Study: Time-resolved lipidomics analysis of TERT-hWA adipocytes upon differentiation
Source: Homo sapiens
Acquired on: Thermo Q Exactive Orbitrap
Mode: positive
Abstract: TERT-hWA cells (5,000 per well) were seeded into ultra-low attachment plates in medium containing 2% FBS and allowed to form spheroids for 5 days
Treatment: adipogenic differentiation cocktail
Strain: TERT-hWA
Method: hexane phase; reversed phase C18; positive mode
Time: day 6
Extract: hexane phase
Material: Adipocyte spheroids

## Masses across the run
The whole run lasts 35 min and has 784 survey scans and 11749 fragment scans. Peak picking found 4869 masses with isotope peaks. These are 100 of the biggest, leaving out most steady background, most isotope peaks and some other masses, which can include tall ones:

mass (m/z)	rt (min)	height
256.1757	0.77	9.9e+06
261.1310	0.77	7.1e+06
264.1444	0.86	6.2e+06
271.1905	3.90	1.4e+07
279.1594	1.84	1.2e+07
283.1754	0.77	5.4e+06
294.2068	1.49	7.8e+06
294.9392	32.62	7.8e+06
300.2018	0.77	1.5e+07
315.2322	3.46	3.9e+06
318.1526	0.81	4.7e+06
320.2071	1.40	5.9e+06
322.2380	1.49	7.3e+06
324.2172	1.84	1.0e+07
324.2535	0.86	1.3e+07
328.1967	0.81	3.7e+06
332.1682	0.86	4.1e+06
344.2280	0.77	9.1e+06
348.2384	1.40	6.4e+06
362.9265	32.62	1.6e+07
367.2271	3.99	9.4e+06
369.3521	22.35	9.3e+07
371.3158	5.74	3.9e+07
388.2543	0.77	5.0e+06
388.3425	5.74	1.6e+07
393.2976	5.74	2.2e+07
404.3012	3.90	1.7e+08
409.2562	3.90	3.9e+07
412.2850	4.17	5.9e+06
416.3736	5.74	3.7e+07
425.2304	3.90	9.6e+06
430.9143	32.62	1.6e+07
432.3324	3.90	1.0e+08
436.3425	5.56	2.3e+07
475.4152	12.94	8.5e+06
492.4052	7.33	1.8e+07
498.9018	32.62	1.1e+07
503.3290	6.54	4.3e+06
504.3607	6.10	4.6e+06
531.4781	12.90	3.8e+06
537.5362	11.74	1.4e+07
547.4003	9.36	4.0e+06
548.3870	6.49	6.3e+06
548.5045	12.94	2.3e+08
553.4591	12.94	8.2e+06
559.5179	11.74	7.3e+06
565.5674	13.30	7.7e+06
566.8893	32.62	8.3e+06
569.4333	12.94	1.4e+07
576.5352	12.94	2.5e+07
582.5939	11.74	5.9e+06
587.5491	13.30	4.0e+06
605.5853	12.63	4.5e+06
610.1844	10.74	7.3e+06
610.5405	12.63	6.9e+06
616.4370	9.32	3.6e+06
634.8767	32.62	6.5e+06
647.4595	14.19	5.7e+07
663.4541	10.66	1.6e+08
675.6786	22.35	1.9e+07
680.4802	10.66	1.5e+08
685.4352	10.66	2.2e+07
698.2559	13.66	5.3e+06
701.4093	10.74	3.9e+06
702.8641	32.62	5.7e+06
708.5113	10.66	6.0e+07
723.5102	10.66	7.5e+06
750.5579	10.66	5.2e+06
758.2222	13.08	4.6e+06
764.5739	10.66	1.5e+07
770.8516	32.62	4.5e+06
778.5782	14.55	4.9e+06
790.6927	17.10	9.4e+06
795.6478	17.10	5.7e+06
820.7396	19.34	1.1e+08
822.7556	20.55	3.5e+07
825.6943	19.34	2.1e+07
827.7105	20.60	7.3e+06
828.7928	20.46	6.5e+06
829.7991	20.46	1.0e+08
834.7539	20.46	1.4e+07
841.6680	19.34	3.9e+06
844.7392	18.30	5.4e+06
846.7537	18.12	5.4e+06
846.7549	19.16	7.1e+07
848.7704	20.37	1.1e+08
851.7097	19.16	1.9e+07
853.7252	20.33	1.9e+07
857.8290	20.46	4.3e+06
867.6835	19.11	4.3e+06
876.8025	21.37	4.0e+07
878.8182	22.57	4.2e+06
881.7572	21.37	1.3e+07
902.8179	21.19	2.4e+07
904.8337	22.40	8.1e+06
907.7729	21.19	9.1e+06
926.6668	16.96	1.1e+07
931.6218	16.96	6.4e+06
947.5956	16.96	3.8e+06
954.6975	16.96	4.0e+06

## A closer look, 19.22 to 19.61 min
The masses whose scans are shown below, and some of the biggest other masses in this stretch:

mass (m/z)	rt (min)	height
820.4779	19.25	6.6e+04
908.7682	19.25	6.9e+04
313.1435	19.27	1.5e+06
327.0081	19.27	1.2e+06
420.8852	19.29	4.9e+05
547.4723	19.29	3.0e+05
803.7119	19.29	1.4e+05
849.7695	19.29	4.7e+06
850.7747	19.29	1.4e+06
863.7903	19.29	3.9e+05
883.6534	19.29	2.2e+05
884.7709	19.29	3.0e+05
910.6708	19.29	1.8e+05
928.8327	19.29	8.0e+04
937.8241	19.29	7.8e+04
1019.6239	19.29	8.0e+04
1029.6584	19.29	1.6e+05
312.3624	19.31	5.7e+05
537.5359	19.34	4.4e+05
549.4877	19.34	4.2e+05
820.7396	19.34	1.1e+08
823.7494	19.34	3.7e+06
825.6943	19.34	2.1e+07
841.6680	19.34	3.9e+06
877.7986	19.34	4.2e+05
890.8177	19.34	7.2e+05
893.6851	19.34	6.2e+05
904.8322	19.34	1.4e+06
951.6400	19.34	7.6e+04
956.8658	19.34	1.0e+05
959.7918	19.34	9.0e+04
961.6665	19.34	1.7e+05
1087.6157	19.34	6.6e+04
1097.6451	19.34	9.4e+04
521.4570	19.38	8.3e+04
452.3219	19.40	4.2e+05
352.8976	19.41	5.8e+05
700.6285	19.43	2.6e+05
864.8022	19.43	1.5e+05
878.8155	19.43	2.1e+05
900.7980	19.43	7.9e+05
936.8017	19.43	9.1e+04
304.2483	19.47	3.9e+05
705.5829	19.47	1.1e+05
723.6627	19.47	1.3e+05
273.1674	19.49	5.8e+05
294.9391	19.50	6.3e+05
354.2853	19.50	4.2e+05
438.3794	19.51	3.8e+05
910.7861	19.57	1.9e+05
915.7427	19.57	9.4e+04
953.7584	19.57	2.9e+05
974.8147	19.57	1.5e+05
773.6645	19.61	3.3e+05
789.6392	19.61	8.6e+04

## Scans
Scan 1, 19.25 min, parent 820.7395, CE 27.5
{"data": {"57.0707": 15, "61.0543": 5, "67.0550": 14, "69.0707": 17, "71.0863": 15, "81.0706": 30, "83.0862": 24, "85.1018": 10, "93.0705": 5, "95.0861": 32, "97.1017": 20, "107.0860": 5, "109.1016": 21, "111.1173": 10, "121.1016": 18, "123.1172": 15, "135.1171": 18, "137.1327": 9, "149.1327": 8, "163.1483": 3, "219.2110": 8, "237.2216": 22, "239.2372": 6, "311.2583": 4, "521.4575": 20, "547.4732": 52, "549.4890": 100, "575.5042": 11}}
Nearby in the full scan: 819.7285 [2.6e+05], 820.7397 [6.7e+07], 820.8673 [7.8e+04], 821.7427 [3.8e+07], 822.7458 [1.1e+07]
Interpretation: triacylglycerol; TG 48:2; C51H94O6; [M+NH4]+.
Fragment ions: 57.0707 C4H9+; 67.0550 C5H7+; 69.0707 C5H9+; 71.0863 C5H11+; 81.0706 C6H9+; 83.0862 C6H11+; 85.1018 C6H13+; 93.0705 C7H9+; 95.0861 C7H11+; 97.1017 C7H13+; 107.0860 C8H11+; 109.1016 C8H13+; 111.1173 C8H15+; 121.1016 C9H13+; 123.1172 C9H15+; 135.1171 C10H15+; 137.1327 C10H17+; 149.1327 C11H17+; 219.2110 C16H27+; 237.2216 C16H29O+; 239.2372 C16H31O+; 521.4575 C33H61O4+; 547.4732 C35H63O4+; 549.4890 C35H65O4+; 575.5042 C37H67O4+

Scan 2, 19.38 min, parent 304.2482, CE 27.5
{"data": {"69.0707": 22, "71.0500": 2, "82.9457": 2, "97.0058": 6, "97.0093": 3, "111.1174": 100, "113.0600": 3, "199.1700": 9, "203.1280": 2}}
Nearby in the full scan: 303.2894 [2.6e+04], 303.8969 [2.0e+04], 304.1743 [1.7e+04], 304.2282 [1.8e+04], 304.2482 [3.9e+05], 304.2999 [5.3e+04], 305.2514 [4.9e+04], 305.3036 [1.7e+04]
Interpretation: [M+NH4]+ of C16H30O4, probably 2,2,4-Trimethyl-1,3-pentadienol diisobutyrate, CC(C)C(=O)OCC(C)(C)C(OC(=O)C(C)C)C(C)C. (p = 0.87).
Chance of each structure for C16H30O4 [M+NH4]+: 2,2,4-Trimethyl-1,3-pentadienol diisobutyrate, CC(C)C(=O)OCC(C)(C)C(OC(=O)C(C)C)C(C)C, p=87%; (3-butanoyloxy-2,2,4-trimethylpentyl) butanoate, CCCC(=O)OCC(C)(C)C(OC(=O)CCC)C(C)C, p=4%; none of these, p=9%
Fragment ions: 69.0707 C5H9+; 111.1174 C8H15+ loss of C8H19NO4; 199.1700 C12H23O2+ loss of C4H11NO2

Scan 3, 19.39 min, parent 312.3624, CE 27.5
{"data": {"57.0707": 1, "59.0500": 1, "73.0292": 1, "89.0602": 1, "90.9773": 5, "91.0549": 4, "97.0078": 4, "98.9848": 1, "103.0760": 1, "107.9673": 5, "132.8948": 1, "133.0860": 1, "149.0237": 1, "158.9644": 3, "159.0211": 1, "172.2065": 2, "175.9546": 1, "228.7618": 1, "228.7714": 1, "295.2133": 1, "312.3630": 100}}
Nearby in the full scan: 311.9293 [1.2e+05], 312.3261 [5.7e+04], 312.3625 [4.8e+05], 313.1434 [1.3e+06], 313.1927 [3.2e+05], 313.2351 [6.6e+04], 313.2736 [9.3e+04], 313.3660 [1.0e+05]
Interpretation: Ion formula probably C21H46N+. A better scan would help confirm this.

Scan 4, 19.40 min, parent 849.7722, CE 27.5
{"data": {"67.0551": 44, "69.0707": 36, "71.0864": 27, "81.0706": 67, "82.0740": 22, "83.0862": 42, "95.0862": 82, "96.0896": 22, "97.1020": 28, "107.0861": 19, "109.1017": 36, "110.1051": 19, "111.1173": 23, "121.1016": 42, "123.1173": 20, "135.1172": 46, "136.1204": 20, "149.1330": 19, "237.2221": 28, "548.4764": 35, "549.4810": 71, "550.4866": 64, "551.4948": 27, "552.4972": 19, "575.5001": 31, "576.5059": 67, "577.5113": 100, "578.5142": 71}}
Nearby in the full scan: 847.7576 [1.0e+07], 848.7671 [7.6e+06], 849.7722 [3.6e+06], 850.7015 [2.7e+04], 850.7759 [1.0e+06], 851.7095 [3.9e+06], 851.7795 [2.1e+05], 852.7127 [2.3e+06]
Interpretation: Composition C53H102NO6+; not identified further. (p = 0.98) Likely class: Glycerolipids. The selected precursor is its M+1 isotope peak.

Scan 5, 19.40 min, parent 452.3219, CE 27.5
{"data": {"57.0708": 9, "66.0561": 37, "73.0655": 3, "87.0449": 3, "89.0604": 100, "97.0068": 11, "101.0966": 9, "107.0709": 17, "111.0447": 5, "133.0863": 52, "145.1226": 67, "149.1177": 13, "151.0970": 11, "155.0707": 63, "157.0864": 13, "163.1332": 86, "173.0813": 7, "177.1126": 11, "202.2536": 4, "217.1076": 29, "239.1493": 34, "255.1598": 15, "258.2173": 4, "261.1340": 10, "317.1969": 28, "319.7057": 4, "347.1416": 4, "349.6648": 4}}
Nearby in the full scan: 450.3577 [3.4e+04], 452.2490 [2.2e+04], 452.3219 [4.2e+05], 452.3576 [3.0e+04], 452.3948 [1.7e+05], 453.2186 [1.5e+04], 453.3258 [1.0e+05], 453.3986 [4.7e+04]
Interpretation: [M+NH4]+ of C22H42O8, probably Bis[2-(2-butoxyethoxy)ethyl] hexandioate, CCCCOCCOCCOC(=O)CCCCC(=O)OCCOCCOCCCC. (p = 0.71).
Chance of each structure for C22H42O8 [M+NH4]+: Bis[2-(2-butoxyethoxy)ethyl] hexandioate, CCCCOCCOCCOC(=O)CCCCC(=O)OCCOCCOCCCC, p=71%; none of these, p=29%
Fragment ions: 57.0708 C4H9+ (piece *CCCC); 89.0604 C4H9O2+; 101.0966 C6H13O+ (piece *CCOCCCC); 107.0709 C4H11O3+; 111.0447 C6H7O2+; 133.0863 C6H13O3+; 145.1226 C8H17O2+ (piece *CCOCCOCCCC); 149.1177 C7H17O3+; 151.0970 C6H15O4+; 155.0707 C8H11O3+; 157.0864 C8H13O3+; 163.1332 C8H19O3+ (piece *OCCOCCOCCCC); 173.0813 C8H13O4+; 177.1126 C8H17O4+; 217.1076 C10H17O5+; 239.1493 C10H23O6+

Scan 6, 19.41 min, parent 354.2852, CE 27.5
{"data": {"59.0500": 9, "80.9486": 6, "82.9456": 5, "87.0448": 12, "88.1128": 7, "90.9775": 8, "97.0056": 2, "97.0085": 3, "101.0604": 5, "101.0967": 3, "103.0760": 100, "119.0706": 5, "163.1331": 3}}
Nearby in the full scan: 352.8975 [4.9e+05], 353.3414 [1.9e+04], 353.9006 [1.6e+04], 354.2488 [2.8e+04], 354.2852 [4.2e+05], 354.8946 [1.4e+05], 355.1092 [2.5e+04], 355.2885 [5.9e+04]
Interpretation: Tentatively CCCCOCCOCCOCOCCOCCOCCCC (C17H36O6, [M+NH4]+). (p = 0.61).
Chance of each structure for C17H36O6 [M+NH4]+: CCCCOCCOCCOCOCCOCCOCCCC, p=61%; none of these, p=39%
Fragment ions: 59.0500 C3H7O+; 87.0448 C4H7O2+; 101.0604 C5H9O2+; 103.0760 C5H11O2+; 119.0706 C5H11O3+

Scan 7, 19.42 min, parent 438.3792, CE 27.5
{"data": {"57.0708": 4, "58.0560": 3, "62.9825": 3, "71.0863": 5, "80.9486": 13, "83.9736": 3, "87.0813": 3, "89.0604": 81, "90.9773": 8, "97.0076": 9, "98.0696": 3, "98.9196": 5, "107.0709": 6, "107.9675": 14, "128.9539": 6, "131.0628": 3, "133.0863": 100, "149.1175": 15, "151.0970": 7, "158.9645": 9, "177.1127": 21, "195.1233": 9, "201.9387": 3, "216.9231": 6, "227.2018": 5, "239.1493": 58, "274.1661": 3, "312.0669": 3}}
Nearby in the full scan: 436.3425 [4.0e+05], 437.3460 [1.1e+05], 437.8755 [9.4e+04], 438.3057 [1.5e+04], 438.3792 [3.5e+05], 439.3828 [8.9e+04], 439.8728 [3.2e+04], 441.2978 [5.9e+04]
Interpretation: Ion C23H52NO6+, likely [M+NH4]+ of C23H48O6; structure open. (p = 0.86).
Chance of each structure for C23H48O6 [M+NH4]+: 2-[2-[2-[2-(2-tridecoxyethoxy)ethoxy]ethoxy]ethoxy]ethanol, CCCCCCCCCCCCCOCCOCCOCCOCCOCCO, p=13%; CCCCCCCCCCCC(C)OCCOCCOCCOCCOCCO (in silico), p=8%; CCCCCCCC(CCCCC)OCCOCCOCCOCCOCCO, p=3%; none of these, p=76%
Fragment ions: 57.0708 C4H9+; 71.0863 C5H11+; 107.0709 C4H11O3+; 149.1175 C7H17O3+; 151.0970 C6H15O4+; 195.1233 C8H19O5+; 227.2018 C14H27O2+; 239.1493 C10H23O6+ loss of C13H29N

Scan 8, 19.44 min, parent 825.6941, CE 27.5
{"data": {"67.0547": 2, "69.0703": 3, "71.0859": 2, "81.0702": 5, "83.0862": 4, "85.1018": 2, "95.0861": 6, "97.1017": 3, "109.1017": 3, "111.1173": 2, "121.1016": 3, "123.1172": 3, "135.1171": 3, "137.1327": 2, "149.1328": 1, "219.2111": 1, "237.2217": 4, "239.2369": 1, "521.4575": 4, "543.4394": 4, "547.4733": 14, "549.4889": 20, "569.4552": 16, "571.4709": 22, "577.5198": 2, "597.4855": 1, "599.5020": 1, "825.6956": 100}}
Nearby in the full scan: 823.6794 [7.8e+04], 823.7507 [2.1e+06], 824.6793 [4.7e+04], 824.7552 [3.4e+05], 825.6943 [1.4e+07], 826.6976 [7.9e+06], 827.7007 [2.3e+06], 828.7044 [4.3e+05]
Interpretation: Comes out with scan 1, and together they fit one molecule, C51H94O6, as [M+NH4]+ there and [M+Na]+ here. That would make the ion C51H94NaO6+.
Fragment ions: 67.0547 C5H7+; 69.0703 C5H9+; 71.0859 C5H11+; 81.0702 C6H9+; 83.0862 C6H11+; 85.1018 C6H13+; 95.0861 C7H11+; 97.1017 C7H13+; 109.1017 C8H13+; 111.1173 C8H15+; 121.1016 C9H13+; 123.1172 C9H15+; 135.1171 C10H15+; 137.1327 C10H17+; 149.1328 C11H17+; 219.2111 C16H27+; 237.2217 C16H29O+; 543.4394 C33H60NaO4+; 569.4552 C35H62NaO4+; 571.4709 C35H64NaO4+; 599.5020 C37H68NaO4+; 825.6956 C51H94NaO6+ (precursor)

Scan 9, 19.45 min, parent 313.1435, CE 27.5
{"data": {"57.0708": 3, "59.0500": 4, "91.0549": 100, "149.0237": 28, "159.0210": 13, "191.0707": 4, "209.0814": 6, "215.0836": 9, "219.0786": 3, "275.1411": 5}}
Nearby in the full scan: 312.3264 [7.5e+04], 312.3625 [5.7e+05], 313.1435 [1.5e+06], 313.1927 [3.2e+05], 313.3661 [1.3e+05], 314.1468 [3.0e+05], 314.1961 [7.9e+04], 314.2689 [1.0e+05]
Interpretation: Likely Benzyl butyl phthalate, CCCCOC(=O)c1ccccc1C(=O)OCc1ccccc1 or a close isomer (C19H20O4, [M+H]+). (p = 0.83). Likely class: Benzene and substituted derivatives.
Fragment ions: 91.0549 C7H7+; 149.0237 C8H5O3+ loss of C11H16O; 191.0707 C11H11O3+ loss of C8H10O; 209.0814 C11H13O4+ loss of C8H8

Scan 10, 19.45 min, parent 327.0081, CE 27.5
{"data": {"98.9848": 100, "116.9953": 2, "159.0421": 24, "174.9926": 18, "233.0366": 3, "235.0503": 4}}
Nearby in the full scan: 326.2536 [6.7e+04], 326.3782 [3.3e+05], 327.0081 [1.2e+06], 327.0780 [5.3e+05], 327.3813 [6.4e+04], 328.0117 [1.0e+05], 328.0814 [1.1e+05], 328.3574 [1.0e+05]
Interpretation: Ion formula probably C9H19Cl3O4P+.

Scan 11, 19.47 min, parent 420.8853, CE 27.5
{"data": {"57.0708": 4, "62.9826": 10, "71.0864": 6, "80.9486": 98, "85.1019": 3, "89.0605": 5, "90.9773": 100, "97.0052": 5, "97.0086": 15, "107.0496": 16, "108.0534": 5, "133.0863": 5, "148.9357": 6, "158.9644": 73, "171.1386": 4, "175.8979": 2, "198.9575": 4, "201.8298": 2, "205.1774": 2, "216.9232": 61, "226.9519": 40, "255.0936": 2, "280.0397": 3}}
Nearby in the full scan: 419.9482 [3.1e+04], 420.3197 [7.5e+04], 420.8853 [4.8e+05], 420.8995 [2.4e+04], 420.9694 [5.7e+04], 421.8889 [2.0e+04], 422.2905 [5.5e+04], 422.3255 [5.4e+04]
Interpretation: Reads as inorganic or metal-containing ion. (p = 0.80)

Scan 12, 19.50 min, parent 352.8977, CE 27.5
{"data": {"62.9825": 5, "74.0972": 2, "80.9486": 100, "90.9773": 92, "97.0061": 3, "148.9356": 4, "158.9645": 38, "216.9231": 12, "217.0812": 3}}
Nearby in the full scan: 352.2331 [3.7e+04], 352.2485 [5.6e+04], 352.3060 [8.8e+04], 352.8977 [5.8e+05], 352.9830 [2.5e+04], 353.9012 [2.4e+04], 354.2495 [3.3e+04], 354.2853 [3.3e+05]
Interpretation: Reads as inorganic or metal-containing ion. (p = 0.80)

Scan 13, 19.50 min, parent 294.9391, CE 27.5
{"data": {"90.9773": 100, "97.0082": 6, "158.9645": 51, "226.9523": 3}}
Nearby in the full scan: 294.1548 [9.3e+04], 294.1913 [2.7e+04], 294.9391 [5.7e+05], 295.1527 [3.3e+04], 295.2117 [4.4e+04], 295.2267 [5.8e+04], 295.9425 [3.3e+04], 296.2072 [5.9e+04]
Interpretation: Reads as salt cluster ion. (p = 0.80)

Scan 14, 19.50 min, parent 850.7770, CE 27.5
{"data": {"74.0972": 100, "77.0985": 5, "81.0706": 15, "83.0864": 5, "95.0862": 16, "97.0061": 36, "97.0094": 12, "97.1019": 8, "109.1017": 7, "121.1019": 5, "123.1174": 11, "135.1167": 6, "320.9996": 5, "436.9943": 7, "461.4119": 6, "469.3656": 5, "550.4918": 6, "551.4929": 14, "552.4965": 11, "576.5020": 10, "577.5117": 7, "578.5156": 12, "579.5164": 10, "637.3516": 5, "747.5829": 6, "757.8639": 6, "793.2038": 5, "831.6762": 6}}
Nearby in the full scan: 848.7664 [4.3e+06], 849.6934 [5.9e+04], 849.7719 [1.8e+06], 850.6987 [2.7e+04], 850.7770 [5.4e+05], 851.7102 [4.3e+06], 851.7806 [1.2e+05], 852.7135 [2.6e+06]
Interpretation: Ion formula probably C53H102NO6+. The selected precursor is its M+2 isotope peak. (p = 0.76)

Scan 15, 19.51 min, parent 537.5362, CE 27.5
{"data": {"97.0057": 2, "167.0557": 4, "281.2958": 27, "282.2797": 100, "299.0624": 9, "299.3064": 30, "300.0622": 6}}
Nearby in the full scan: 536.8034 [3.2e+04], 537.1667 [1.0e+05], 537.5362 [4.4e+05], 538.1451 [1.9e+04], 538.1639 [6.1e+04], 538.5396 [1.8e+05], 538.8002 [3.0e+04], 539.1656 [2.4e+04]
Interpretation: Ion formula probably C34H69N2O2+. This spectrum alone may not be enough to confirm it. (p = 0.83).
Chance of each structure for C34H68N2O2 [M+H]+: N-[2-(hexadecanoylamino)ethyl]hexadecanamide, CCCCCCCCCCCCCCCC(=O)NCCNC(=O)CCCCCCCCCCCCCCC, p=48%; none of these, p=52%
Fragment ions: 281.2958 C18H37N2+; 282.2797 C18H36NO+; 299.3064 C18H39N2O+

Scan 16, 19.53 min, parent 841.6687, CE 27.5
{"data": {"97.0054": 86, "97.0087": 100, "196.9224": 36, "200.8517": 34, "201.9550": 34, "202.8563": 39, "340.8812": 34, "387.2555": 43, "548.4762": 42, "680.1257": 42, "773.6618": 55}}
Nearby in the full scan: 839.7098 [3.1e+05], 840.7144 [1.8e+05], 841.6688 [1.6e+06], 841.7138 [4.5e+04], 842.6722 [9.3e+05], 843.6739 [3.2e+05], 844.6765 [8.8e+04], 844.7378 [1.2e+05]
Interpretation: This mass peaks at the same time as that of scan 1, and together they fit one molecule, C51H94O6, as [M+NH4]+ there and [M+K]+ here. So this ion is probably C51H94KO6+.

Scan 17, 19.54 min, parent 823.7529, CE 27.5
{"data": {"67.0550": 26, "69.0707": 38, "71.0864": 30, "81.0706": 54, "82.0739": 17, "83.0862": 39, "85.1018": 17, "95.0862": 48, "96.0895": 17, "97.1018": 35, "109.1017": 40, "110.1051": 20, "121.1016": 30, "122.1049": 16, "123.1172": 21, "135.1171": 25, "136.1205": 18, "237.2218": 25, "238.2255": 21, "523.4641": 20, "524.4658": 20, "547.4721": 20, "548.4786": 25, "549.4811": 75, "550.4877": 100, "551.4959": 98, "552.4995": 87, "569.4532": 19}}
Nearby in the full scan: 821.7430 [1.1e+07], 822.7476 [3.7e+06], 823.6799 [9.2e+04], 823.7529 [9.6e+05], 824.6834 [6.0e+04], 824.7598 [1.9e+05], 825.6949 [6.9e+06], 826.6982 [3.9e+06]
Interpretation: Fragments with one fitting formula: 135.1171 C10H15+, 123.1172 C9H15+, 121.1016 C9H13+, 109.1017 C8H13+, 97.1018 C7H13+, 95.0862 C7H11+, 85.1018 C6H13+, 83.0862 C6H11+, 81.0706 C6H9+, 71.0864 C5H11+, 69.0707 C5H9+, 67.0550 C5H7+. No formula scored well. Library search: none. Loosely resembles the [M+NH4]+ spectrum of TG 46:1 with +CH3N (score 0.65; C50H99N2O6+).

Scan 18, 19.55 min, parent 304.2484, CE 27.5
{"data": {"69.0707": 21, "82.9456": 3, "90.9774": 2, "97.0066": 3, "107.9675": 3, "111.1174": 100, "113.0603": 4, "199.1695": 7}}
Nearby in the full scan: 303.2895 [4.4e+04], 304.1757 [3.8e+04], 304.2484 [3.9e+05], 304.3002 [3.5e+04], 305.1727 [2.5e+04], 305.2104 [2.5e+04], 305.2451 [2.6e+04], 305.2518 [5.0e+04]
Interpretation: [M+NH4]+ of C16H30O4, probably 2,2,4-Trimethyl-1,3-pentadienol diisobutyrate, CC(C)C(=O)OCC(C)(C)C(OC(=O)C(C)C)C(C)C. (p = 0.88). Likely class: Carboxylic acids and derivatives.
Chance of each structure for C16H30O4 [M+NH4]+: 2,2,4-Trimethyl-1,3-pentadienol diisobutyrate, CC(C)C(=O)OCC(C)(C)C(OC(=O)C(C)C)C(C)C, p=88%; (3-butanoyloxy-2,2,4-trimethylpentyl) butanoate, CCCC(=O)OCC(C)(C)C(OC(=O)CCC)C(C)C, p=4%; none of these, p=8%
Fragment ions: 69.0707 C5H9+; 111.1174 C8H15+ loss of C8H19NO4; 199.1695 C12H23O2+ loss of C4H11NO2

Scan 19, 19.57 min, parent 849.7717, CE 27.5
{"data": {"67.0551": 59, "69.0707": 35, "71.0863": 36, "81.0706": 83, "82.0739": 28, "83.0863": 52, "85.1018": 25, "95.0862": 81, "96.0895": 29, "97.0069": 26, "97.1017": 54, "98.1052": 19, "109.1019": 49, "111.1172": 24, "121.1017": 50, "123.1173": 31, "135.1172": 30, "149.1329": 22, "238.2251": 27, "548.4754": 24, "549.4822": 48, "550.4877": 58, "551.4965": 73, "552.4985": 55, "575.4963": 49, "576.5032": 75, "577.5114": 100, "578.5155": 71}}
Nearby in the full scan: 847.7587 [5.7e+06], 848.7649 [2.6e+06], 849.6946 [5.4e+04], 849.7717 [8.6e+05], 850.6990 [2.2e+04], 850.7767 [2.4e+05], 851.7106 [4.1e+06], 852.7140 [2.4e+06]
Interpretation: Composition C53H102NO6+; not identified further. The selected precursor is its M+1 isotope peak. (p = 0.98)

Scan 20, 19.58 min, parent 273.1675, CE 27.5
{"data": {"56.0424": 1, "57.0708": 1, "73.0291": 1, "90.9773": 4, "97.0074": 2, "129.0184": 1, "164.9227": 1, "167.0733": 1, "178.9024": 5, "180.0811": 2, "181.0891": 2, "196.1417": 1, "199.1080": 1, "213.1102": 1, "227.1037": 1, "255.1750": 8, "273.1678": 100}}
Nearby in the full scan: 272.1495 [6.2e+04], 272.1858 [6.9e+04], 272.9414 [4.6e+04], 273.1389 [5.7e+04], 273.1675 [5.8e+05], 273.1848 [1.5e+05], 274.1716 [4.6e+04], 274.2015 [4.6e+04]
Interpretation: Composition C12H26NaO5+; not identified further. This ion alone may not settle the call.

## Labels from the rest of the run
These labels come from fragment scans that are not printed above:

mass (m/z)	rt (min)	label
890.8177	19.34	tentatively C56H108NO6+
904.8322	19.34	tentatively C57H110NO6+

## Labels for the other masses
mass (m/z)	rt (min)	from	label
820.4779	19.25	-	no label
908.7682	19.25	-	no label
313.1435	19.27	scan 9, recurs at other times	likely Benzyl butyl phthalate or an isomer, C19H20O4 [M+H]+, usually a lab contaminant (perhaps background, or a peak's tail)
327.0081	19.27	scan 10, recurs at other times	tentatively C9H19Cl3O4P+ (perhaps background, or a peak's tail)
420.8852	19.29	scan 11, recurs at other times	probably an inorganic or metal-containing ion (perhaps background, or a peak's tail)
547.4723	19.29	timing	probably an in-source fragment of the molecule that gives 820.7396 (TG 48:2)
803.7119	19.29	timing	probably [M+H]+ of the molecule that gives 820.7396 (TG 48:2)
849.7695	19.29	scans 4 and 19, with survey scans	probably an isotope peak of 846.7549
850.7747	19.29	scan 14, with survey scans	probably an isotope peak of 846.7549
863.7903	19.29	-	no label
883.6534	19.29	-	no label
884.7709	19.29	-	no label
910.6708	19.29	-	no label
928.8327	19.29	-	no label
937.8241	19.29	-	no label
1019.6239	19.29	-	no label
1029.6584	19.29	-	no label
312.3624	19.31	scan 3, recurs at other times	tentatively C21H46N+ (perhaps background, or a peak's tail)
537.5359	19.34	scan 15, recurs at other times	tentatively C34H69N2O2+ (perhaps background, or a peak's tail)
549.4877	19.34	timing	probably an in-source fragment of the molecule that gives 820.7396 (TG 48:2)
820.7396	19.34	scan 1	TG 48:2, C51H94O6 [M+NH4]+
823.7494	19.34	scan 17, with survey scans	probably an isotope peak of 820.7396
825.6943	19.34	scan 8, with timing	probably [M+Na]+ of the molecule that gives 820.7396 (TG 48:2)
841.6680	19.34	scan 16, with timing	probably [M+K]+ of the molecule that gives 820.7396 (TG 48:2)
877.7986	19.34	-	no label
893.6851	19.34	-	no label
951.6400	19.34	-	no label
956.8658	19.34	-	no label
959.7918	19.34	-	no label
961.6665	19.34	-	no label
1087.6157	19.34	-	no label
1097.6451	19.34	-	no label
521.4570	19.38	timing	probably an in-source fragment of the molecule that gives 820.7396 (TG 48:2)
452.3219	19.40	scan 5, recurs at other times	likely Bis[2-(2-butoxyethoxy)ethyl] hexandioate, C22H42O8 [M+NH4]+, usually a lab contaminant (perhaps background, or a peak's tail)
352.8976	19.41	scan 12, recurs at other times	probably an inorganic or metal-containing ion (perhaps background, or a peak's tail)
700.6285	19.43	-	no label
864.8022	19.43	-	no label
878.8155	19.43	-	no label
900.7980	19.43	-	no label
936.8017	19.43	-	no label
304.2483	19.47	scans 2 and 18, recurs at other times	likely 2,2,4-Trimethyl-1,3-pentadienol diisobutyrate, C16H30O4 [M+NH4]+, usually a lab contaminant (perhaps background, or a peak's tail)
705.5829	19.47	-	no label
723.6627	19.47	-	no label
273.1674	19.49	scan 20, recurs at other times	probably C12H26NaO5+ (perhaps background, or a peak's tail)
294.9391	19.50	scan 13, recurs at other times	probably a salt cluster ion (perhaps background, or a peak's tail)
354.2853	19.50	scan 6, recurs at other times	tentatively CCCCOCCOCCOCOCCOCCOCCCC, C17H36O6 [M+NH4]+, usually a lab contaminant (perhaps background, or a peak's tail)
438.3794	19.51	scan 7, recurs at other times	probably C23H48O6 [M+NH4]+ (perhaps background, or a peak's tail)
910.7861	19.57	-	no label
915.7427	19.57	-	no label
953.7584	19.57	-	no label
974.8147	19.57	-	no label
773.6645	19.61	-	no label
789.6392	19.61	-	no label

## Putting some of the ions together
- At 19.34 min, 7 masses probably come from one molecule, TG 48:2 (C51H94O6): 820.7396 [M+NH4]+, 803.7119 [M+H]+, 825.6943 [M+Na]+, 841.6680 [M+K]+, 521.4570 fragment, 547.4723 fragment and 549.4877 fragment.